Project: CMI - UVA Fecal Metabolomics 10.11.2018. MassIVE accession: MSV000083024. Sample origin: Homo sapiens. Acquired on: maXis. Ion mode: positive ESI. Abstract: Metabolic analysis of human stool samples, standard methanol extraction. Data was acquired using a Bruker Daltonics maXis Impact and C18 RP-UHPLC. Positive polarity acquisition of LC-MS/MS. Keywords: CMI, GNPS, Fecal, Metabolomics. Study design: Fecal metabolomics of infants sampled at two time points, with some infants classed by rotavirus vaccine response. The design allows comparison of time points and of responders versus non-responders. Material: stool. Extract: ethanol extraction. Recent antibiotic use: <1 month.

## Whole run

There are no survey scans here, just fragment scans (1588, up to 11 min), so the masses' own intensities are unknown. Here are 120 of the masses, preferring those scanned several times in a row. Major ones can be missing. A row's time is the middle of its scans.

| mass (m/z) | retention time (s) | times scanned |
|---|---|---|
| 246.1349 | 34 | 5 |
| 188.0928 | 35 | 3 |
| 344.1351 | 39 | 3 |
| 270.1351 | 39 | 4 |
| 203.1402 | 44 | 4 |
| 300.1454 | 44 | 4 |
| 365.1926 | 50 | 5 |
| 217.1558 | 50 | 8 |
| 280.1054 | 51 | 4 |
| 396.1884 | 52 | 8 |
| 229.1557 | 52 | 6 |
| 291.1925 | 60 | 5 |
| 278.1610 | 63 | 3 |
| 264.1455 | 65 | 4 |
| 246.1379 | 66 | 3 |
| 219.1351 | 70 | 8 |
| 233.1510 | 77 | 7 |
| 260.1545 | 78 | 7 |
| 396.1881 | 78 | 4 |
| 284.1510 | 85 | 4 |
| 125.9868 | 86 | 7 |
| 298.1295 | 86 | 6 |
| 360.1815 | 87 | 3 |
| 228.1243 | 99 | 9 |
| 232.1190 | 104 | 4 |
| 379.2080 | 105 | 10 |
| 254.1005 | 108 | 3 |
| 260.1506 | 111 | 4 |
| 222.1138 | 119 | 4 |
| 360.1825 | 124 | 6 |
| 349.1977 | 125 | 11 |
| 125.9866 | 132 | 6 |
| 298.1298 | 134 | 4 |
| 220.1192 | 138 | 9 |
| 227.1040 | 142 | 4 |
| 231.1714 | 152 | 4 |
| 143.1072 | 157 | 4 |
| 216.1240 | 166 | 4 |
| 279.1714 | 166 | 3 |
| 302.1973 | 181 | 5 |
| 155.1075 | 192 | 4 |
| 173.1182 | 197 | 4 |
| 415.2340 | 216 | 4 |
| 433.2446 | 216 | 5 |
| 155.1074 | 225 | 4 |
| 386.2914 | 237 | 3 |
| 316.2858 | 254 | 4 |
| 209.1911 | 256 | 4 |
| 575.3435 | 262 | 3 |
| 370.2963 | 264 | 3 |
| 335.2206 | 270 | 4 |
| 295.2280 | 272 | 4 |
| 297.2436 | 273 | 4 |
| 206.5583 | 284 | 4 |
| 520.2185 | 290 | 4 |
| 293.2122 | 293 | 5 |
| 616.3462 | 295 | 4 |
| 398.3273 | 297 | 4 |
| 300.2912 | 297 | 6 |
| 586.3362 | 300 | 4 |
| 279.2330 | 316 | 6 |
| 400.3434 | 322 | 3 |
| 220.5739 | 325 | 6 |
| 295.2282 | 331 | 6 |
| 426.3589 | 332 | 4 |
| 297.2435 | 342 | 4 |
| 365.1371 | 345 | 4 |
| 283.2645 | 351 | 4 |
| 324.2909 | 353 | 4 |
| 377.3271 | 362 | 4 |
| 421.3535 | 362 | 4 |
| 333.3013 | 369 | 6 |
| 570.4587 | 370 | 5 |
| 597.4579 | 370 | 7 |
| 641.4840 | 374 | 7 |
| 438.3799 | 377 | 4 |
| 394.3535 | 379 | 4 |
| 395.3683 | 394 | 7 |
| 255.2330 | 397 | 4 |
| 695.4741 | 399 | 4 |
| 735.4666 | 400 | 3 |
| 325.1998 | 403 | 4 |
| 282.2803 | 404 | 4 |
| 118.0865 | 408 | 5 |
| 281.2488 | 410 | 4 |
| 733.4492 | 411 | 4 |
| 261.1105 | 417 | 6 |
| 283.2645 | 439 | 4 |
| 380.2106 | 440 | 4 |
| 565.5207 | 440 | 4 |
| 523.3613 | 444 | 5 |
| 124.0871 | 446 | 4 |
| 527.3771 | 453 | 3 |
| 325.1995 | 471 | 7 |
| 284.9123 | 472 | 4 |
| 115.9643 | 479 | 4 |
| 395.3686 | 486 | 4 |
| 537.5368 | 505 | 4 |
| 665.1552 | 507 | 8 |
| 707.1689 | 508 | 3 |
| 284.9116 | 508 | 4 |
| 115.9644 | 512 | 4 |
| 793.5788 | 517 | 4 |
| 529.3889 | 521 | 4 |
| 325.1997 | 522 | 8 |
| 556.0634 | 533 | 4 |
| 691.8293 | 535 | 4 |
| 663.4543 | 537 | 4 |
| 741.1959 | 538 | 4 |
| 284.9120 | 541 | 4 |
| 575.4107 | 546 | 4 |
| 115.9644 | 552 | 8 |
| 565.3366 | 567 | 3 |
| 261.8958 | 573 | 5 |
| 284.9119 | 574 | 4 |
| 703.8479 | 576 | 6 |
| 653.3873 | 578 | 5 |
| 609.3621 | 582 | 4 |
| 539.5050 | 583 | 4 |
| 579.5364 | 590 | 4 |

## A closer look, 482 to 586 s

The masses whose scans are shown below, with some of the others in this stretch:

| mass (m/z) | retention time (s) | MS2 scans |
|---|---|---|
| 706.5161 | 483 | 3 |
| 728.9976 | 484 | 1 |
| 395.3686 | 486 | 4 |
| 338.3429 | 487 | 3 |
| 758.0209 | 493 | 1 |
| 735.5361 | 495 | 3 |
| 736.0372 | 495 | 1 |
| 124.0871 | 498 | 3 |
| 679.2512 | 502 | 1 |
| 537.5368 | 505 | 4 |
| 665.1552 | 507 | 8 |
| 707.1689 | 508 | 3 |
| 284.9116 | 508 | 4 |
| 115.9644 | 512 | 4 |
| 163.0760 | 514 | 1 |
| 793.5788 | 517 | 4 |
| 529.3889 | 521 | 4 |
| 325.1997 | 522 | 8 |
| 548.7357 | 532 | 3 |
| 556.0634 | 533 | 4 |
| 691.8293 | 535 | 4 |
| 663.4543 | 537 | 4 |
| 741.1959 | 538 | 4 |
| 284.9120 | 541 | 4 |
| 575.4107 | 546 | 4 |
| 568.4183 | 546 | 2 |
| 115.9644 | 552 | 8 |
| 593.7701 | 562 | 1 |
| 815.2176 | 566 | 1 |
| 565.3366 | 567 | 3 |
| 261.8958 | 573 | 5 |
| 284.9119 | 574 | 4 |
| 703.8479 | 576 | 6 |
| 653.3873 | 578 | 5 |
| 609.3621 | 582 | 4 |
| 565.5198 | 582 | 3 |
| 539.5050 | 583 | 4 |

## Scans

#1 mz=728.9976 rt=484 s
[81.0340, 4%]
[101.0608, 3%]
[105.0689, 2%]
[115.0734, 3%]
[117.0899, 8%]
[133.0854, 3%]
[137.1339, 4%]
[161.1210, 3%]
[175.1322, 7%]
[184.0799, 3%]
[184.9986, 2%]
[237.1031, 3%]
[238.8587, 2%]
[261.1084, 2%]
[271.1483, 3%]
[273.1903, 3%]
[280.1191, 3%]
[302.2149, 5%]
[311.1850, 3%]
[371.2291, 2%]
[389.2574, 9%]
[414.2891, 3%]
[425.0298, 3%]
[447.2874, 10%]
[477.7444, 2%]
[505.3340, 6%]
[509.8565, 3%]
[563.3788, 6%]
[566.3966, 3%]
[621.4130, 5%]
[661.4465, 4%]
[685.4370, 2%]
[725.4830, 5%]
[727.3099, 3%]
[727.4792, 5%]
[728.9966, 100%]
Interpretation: Small ions: 101.0608 C5H9O2+, 81.0340 C5H5O+.

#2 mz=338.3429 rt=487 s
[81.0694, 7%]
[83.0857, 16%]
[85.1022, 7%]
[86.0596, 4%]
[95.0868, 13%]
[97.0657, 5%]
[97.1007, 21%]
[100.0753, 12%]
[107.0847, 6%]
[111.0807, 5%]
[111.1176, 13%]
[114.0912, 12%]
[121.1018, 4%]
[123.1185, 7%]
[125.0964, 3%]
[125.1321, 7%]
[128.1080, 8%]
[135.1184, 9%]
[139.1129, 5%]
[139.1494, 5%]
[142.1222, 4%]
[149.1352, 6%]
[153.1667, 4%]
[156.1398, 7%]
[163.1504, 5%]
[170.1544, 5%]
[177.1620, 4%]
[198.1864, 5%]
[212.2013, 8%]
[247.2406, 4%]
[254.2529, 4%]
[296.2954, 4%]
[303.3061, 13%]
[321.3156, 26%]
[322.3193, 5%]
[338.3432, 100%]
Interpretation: C22H44NO+; most likely C22H43NO as [M+H]+. No structure assigned. Likely class: Fatty Acyls.
Fragment ions:
338.3432 = precursor
321.3156 = C22H41O+ loss of NH3
303.3061 = C22H39+ loss of H2O + NH3
296.2954 = C19H38NO+ loss of C3H6
212.2013 = C13H26NO+
198.1864 = C12H24NO+
170.1544 = C10H20NO+
142.1222 = C8H16NO+
139.1494 = C10H19+
139.1129 = C9H15O+
128.1080 = C7H14NO+
125.1321 = C9H17+
125.0964 = C8H13O+
121.1018 = C9H13+
114.0912 = C6H12NO+
111.1176 = C8H15+
111.0807 = C7H11O+
100.0753 = C5H10NO+
97.1007 = C7H13+
97.0657 = C6H9O+
86.0596 = C4H8NO+
85.1022 = C6H13+
83.0857 = C6H11+
81.0694 = C6H9+

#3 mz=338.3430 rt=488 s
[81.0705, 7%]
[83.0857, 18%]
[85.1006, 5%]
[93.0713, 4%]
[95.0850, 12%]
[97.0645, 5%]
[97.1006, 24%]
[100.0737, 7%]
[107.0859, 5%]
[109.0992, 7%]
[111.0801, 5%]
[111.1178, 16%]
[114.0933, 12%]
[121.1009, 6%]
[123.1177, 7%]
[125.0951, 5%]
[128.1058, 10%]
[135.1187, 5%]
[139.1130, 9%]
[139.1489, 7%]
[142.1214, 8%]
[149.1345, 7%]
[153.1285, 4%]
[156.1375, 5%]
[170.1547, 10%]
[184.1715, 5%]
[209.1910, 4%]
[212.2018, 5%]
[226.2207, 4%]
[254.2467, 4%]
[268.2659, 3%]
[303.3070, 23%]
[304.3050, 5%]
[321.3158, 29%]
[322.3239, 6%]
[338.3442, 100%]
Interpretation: C22H44NO+; most likely C22H43NO as [M+H]+. No structure assigned. Likely class: Fatty Acyls.
Fragment ions:
338.3442 = precursor
321.3158 = C22H41O+ loss of NH3
212.2018 = C13H26NO+
209.1910 = C14H25O+
170.1547 = C10H20NO+
153.1285 = C10H17O+
139.1489 = C10H19+
139.1130 = C9H15O+
123.1177 = C9H15+
121.1009 = C9H13+
111.1178 = C8H15+
111.0801 = C7H11O+
107.0859 = C8H11+
97.1006 = C7H13+
97.0645 = C6H9O+
95.0850 = C7H11+
85.1006 = C6H13+
83.0857 = C6H11+
81.0705 = C6H9+

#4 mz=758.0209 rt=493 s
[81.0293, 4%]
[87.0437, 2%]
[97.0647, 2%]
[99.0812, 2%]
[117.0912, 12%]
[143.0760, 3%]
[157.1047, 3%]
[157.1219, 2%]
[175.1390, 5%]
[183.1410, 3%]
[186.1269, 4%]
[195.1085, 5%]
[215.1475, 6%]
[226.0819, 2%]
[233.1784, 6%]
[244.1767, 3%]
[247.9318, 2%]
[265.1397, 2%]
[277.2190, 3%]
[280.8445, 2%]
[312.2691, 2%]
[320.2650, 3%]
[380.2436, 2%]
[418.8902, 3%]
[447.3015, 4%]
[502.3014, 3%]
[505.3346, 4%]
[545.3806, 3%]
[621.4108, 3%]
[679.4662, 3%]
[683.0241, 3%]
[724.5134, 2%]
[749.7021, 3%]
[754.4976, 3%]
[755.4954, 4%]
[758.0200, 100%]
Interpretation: Small ions: 99.0812 C6H11O+, 87.0437 C4H7O2+.

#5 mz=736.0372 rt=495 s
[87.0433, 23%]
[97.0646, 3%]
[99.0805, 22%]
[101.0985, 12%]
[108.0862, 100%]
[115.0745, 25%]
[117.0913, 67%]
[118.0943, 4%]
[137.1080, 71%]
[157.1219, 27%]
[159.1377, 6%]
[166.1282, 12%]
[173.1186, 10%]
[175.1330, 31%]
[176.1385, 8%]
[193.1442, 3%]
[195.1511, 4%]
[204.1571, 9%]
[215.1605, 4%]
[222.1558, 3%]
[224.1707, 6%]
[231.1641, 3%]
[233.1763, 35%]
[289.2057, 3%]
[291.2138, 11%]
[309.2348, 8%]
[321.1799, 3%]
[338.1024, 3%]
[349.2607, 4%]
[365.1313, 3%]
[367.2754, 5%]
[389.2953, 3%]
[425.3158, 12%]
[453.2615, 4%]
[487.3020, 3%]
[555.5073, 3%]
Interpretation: Small ions: 173.1186 C9H17O3+, 137.1080 C8H13N2+, 117.0913 C6H13O2+.

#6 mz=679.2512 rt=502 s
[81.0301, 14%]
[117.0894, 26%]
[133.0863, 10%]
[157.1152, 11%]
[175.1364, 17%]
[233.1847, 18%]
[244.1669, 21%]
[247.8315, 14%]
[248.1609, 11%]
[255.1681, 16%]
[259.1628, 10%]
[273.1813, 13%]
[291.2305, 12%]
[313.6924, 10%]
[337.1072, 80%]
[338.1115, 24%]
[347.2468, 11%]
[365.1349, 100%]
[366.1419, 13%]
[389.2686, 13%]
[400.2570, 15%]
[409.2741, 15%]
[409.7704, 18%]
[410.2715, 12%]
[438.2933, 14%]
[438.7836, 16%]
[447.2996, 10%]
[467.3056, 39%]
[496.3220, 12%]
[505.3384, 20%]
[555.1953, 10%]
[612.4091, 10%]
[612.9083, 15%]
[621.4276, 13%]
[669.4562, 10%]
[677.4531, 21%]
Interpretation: Small ions: 133.0863 C6H13O3+.

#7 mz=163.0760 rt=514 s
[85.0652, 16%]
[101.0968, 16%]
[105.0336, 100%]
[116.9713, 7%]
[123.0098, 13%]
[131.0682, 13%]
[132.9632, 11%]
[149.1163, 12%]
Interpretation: Small ions: 85.0652 C5H9O+. Formula candidates: C10H11O2+, score 0.60.

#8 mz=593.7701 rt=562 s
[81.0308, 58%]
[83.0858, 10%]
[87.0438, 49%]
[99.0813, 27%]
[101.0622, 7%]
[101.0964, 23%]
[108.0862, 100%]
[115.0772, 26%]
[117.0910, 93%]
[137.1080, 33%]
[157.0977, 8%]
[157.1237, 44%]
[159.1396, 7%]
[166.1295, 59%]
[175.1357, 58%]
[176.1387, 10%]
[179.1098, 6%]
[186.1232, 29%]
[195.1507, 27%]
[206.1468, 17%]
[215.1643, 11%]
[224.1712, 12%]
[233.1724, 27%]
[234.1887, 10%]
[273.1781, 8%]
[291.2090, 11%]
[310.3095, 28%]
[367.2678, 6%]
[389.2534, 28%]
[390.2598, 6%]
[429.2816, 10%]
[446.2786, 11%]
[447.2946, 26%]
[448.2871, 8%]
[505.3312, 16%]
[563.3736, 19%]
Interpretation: Small ions: 157.0977 C7H13N2O2+, 137.1080 C8H13N2+, 101.0964 C6H13O+, 99.0813 C6H11O+, 87.0438 C4H7O2+, 83.0858 C6H11+.

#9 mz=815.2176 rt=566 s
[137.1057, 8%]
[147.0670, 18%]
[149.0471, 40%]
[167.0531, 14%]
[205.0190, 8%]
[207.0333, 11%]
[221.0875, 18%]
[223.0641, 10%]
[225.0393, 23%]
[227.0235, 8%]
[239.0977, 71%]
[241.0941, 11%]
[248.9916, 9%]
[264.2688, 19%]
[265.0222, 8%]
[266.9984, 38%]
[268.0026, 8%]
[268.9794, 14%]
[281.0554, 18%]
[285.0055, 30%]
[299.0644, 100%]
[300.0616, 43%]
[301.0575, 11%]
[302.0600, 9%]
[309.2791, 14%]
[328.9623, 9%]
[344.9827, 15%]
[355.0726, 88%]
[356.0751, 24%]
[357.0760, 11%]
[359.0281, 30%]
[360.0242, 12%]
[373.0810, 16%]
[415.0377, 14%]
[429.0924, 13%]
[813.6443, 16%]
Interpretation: Reads as siloxane background ion.

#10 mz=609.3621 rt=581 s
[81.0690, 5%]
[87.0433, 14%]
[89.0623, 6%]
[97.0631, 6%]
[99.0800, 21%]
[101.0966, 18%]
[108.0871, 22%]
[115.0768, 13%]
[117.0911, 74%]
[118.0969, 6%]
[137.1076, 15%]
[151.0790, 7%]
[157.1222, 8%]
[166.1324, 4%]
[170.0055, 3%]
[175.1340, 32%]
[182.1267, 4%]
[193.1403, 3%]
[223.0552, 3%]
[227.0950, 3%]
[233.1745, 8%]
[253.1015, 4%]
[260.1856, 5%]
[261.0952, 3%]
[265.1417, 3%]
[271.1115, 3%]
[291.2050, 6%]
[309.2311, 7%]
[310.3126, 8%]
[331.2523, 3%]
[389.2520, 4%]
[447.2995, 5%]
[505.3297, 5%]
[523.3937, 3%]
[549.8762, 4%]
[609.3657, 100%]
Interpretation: Small ions: 137.1076 C8H13N2+, 101.0966 C6H13O+.

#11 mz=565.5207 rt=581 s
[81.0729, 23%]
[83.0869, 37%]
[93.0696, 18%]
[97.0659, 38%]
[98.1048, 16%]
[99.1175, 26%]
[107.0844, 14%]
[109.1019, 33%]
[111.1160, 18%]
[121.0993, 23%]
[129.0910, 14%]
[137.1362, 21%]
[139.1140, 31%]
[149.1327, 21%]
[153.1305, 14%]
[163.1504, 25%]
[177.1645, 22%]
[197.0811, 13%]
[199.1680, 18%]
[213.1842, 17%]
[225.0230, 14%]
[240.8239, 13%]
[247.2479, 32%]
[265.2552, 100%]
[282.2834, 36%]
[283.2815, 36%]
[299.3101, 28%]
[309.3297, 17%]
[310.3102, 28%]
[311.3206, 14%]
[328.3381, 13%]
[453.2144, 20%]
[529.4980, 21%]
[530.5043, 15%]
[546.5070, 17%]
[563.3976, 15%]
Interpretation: Ion formula probably C36H69O4+.

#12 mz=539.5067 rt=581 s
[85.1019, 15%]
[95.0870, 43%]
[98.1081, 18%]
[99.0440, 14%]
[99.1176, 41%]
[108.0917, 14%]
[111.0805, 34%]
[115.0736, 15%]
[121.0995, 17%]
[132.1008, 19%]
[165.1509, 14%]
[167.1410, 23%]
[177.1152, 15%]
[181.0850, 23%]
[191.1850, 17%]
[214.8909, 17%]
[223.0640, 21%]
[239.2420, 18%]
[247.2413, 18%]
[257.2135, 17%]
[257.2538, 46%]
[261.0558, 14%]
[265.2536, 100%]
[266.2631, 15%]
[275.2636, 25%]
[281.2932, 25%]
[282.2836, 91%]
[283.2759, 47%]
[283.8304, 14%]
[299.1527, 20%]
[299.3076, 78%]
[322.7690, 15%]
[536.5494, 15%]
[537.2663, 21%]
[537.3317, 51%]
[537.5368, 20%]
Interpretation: The ion is C34H67O4+. A better scan would help confirm this. Much of the strong signal is not assigned to this ion.

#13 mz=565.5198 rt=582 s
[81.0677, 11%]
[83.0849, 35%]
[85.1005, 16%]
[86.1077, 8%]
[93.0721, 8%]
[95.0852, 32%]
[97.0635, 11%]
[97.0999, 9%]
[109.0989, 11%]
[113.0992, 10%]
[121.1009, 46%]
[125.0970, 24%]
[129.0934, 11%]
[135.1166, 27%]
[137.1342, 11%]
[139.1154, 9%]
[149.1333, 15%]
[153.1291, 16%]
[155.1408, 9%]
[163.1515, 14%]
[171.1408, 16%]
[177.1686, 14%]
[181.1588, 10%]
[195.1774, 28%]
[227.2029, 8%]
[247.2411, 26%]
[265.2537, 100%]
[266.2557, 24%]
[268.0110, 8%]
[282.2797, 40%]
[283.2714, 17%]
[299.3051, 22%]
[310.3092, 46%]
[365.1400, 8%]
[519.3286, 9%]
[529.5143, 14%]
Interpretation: The ion is C36H69O4+. A better scan would help confirm this.

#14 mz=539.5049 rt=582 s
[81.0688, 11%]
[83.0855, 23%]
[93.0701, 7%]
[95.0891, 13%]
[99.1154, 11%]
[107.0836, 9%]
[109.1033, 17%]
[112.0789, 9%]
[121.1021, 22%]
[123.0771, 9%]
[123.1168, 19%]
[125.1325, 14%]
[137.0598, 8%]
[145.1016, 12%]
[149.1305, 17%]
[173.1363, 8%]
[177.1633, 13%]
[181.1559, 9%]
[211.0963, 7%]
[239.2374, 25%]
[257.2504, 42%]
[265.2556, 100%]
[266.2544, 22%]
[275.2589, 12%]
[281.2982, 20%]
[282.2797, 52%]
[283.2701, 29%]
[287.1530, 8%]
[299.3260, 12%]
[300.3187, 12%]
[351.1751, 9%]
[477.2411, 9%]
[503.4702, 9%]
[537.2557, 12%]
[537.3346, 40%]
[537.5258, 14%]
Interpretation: The ion is C34H67O4+. Much of the strong signal is not assigned to this ion.

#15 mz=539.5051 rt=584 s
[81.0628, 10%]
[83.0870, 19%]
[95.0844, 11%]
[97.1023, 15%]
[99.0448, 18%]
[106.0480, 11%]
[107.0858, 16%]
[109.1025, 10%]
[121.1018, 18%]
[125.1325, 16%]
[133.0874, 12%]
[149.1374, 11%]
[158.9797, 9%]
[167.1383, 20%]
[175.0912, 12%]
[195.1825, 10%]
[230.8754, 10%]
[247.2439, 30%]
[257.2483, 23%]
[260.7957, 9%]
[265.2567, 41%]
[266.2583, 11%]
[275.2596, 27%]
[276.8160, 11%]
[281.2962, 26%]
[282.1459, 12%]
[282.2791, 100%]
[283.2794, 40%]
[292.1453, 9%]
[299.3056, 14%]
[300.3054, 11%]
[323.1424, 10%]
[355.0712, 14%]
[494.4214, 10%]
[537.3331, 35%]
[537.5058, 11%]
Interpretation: Ion formula probably C34H67O4+. Much of the strong signal is not assigned to this ion.

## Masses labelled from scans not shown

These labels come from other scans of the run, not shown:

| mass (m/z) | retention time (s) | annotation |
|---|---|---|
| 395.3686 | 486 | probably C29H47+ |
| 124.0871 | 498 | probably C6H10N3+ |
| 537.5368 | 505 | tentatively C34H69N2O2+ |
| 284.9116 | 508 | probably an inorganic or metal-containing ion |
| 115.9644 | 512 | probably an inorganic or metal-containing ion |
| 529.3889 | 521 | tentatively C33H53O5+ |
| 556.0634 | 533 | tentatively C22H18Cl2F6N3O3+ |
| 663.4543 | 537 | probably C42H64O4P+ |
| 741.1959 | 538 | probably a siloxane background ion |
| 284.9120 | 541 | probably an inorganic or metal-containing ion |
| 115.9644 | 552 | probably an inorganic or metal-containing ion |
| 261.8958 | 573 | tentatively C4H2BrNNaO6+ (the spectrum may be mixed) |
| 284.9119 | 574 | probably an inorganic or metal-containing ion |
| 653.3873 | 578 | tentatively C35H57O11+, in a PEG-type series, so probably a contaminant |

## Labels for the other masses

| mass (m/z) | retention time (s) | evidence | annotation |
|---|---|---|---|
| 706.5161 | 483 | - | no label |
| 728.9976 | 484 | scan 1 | no label |
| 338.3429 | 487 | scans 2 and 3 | probably C22H43NO [M+H]+ |
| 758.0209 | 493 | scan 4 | no label |
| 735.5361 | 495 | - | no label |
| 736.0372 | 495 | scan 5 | no label |
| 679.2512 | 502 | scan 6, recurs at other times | no label (perhaps background, or a peak's tail) |
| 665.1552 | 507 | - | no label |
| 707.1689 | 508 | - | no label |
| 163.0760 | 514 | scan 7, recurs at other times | no label (perhaps background, or a peak's tail) |
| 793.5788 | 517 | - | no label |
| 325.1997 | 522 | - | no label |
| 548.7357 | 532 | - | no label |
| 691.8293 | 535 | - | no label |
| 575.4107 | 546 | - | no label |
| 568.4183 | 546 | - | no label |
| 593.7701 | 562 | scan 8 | no label |
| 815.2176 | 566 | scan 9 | probably a siloxane background ion |
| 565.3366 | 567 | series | likely a PEG-type polymer or detergent, in a series 44.026 Da apart in neutral mass |
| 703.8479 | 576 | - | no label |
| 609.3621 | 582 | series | likely a PEG-type polymer or detergent, in a series 44.026 Da apart in neutral mass |
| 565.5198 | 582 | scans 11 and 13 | tentatively C36H69O4+ |
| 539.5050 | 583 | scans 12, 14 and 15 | probably C34H67O4+ (the spectrum may be mixed) |